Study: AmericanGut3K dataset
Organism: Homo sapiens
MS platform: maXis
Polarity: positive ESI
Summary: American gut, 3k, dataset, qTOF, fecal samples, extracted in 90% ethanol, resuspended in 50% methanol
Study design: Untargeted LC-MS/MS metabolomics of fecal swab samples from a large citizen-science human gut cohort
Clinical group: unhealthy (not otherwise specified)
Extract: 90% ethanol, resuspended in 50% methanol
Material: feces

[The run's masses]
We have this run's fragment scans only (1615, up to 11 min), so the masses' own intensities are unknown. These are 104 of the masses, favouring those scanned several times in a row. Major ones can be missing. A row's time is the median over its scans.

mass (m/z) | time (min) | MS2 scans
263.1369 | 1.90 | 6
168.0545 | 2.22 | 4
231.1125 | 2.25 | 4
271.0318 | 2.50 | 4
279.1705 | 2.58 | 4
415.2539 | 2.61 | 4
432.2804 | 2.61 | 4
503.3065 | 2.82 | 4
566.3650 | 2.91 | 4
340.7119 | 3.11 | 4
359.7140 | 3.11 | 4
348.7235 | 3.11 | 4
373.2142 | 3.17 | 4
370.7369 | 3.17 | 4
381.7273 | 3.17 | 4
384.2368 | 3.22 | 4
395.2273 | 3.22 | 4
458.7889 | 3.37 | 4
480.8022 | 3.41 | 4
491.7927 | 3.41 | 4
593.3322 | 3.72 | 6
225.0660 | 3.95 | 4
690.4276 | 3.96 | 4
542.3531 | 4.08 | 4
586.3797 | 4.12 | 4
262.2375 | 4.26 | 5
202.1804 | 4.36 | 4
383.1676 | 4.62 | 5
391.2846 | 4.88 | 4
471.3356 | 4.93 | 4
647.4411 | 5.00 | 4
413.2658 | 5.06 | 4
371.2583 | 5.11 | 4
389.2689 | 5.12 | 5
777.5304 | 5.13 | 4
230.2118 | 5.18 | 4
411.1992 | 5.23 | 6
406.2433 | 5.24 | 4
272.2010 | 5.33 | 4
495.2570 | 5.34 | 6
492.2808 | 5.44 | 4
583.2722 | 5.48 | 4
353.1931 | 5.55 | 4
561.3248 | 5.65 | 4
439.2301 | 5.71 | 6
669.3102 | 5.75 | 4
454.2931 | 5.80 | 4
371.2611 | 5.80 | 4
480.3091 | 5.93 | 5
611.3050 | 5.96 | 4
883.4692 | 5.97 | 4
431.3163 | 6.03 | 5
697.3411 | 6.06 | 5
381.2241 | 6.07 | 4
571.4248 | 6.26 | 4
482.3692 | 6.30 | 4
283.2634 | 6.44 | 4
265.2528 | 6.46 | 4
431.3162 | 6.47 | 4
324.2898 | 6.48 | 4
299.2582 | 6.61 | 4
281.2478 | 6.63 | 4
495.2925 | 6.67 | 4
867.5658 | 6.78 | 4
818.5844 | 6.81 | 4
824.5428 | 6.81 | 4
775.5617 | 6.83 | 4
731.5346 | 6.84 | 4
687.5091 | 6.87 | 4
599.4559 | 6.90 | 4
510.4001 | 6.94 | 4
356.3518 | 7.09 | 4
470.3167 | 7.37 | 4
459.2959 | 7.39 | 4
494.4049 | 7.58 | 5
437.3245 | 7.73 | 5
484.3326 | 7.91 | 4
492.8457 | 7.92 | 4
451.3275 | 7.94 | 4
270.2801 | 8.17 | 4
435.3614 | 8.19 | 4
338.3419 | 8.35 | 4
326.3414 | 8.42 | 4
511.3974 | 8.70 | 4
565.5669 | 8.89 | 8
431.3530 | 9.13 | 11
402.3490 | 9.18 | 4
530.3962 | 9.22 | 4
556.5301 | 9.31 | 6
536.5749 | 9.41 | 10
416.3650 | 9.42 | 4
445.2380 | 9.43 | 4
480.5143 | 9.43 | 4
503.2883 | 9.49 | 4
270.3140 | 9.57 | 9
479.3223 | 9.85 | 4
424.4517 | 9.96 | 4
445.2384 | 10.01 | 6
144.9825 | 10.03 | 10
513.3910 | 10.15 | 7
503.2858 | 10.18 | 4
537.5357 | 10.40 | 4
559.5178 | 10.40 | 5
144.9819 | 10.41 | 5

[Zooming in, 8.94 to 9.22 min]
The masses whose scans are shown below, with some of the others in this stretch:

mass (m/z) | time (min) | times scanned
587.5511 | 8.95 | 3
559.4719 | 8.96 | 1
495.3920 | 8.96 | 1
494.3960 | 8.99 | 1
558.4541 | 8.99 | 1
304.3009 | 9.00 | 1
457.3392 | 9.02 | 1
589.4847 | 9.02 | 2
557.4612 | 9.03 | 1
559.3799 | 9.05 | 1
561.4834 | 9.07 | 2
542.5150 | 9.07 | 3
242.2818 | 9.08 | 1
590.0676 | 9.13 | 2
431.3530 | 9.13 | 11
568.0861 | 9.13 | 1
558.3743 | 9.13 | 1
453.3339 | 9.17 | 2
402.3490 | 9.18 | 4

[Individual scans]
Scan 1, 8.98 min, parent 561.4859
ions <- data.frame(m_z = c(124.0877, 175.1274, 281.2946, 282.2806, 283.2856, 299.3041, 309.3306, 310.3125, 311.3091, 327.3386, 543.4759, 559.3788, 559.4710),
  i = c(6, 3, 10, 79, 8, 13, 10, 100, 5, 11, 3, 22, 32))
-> Ion formula probably C36H65O4+. This scan alone may not settle the call. Some main peaks are unassigned, so the spectrum may be mixed.

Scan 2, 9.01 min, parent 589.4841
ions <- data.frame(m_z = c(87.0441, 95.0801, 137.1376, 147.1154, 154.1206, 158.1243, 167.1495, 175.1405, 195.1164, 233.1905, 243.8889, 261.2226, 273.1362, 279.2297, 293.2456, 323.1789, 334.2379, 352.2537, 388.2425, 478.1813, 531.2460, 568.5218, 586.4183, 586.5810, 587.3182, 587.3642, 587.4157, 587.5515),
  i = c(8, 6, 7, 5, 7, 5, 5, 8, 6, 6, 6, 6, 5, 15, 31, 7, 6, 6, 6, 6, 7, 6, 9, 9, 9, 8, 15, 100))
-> The ion is C37H65O5+. This scan alone may not settle the call.

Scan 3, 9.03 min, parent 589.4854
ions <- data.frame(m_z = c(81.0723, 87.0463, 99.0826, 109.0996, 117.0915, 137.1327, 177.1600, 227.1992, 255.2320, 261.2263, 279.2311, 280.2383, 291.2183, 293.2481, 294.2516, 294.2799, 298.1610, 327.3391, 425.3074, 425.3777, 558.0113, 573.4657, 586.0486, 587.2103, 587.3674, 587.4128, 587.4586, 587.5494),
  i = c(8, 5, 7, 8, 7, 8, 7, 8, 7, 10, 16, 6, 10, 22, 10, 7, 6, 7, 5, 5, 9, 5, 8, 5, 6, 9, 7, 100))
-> Ion formula probably C37H65O5+. This scan alone may not settle the call. Some main peaks are unassigned, so the spectrum may be mixed.

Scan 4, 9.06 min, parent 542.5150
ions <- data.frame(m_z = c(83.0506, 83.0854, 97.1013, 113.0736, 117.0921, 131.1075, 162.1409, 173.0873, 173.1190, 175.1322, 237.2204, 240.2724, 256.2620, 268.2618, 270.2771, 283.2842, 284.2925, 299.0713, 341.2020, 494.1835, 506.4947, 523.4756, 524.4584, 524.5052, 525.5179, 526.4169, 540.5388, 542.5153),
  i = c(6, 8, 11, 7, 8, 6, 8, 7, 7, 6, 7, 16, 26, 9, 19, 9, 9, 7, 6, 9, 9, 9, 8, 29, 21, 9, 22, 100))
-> Ion formula probably C33H68NO4+.

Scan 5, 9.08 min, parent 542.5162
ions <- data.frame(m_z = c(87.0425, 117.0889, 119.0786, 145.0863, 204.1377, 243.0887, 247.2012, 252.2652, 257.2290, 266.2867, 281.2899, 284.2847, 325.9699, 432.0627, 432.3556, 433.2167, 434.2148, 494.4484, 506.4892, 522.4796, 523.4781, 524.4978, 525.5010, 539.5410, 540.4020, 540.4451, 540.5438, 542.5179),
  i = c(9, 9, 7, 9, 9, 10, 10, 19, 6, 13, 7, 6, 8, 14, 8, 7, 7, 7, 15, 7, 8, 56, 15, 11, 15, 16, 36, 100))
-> Small ions: 145.0863 C7H13O3+. No confident formula. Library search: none.

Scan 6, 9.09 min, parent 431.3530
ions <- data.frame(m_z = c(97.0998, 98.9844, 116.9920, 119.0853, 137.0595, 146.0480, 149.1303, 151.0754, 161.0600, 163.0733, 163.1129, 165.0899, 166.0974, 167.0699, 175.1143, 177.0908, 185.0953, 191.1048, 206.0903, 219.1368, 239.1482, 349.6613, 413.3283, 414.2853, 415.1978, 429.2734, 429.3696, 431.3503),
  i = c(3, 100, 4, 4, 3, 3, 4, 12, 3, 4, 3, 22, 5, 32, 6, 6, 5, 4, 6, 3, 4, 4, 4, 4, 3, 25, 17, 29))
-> Ion formula probably C28H47O3+. This scan alone may not settle the call. Some main peaks are unassigned, so the spectrum may be mixed.

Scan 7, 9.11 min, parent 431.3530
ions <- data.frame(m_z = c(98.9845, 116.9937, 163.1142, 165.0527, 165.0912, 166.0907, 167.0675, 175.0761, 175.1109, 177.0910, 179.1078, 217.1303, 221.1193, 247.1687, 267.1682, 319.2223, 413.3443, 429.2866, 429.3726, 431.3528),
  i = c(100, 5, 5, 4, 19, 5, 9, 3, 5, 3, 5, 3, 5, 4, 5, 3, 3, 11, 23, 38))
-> Ion formula probably C28H47O3+. This scan alone may not settle the call. Some main peaks are unassigned, so the spectrum may be mixed.

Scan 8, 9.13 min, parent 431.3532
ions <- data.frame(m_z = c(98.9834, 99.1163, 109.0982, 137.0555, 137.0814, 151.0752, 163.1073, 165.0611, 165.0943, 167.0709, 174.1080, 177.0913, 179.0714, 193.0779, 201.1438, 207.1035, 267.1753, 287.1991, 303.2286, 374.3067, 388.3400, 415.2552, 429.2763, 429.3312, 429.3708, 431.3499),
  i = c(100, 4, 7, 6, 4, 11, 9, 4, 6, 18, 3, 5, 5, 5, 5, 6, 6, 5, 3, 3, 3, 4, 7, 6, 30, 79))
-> The ion is C28H47O3+. This scan alone may not settle the call. Some main peaks are unassigned, so the spectrum may be mixed.

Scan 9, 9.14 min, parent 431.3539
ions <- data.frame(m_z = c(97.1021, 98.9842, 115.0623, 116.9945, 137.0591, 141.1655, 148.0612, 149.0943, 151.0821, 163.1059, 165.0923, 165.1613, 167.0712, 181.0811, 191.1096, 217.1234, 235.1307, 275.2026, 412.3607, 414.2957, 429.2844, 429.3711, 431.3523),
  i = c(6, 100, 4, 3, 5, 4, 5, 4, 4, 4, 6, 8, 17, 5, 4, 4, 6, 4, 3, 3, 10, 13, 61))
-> Ion formula probably C28H47O3+. This scan alone may not settle the call. Some main peaks are unassigned, so the spectrum may be mixed.

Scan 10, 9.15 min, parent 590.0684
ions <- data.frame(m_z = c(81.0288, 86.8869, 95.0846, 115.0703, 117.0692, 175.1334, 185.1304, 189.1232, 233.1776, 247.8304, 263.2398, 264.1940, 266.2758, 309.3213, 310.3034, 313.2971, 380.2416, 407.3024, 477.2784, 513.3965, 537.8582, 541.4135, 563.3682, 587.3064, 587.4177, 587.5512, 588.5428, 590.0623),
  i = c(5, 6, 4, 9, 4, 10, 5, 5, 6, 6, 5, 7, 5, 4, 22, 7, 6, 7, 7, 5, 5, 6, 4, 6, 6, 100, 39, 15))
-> Likely inorganic or metal-containing ion. This scan alone may not settle the call. Estimated probability 0.78.

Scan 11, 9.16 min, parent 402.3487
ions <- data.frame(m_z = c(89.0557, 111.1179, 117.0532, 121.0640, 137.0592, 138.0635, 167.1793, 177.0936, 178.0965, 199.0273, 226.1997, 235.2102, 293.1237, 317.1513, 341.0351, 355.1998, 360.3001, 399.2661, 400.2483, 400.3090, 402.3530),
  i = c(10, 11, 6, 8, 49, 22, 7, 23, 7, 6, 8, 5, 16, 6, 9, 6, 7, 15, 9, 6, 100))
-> Neutral losses: C3H6 to 360.3001. Small ions: 167.1793 C12H23+. No confident formula. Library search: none.

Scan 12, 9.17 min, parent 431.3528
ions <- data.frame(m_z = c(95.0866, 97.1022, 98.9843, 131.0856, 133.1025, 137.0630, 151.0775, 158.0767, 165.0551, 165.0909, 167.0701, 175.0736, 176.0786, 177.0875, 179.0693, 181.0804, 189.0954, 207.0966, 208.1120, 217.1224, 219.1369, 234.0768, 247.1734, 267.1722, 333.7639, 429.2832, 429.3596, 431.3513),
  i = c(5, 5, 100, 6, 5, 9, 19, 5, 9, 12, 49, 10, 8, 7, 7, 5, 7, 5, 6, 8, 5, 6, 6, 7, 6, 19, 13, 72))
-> Ion formula probably C28H47O3+. This scan alone may not settle the call. Some main peaks are unassigned, so the spectrum may be mixed.

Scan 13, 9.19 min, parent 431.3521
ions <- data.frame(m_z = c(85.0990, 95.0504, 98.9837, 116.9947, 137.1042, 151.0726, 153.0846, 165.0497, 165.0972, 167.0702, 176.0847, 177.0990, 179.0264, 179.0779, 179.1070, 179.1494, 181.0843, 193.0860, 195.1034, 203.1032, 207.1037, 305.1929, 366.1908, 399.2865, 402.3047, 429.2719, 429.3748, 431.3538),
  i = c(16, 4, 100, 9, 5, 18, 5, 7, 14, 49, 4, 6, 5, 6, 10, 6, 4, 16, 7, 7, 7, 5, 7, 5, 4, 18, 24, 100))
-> Ion formula probably C28H47O3+. Some main peaks are unassigned, so the spectrum may be mixed.

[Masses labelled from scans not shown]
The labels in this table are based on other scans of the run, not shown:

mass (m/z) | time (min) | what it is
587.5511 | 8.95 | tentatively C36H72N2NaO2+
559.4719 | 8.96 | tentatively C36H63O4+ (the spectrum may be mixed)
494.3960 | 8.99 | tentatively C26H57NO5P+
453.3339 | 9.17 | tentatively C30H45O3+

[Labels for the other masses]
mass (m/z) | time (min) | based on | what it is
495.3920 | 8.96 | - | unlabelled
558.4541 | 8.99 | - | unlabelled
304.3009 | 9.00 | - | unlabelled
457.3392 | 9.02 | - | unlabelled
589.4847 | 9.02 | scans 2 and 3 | probably C37H65O5+
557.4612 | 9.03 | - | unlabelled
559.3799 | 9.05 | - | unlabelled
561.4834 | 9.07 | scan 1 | tentatively C36H65O4+ (the spectrum may be mixed)
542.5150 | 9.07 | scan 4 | tentatively C33H68NO4+
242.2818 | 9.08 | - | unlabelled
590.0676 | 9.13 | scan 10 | probably an inorganic or metal-containing ion
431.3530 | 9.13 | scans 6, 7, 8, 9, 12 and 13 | tentatively C28H47O3+ (the spectrum may be mixed)
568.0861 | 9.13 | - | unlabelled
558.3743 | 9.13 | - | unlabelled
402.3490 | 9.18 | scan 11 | unlabelled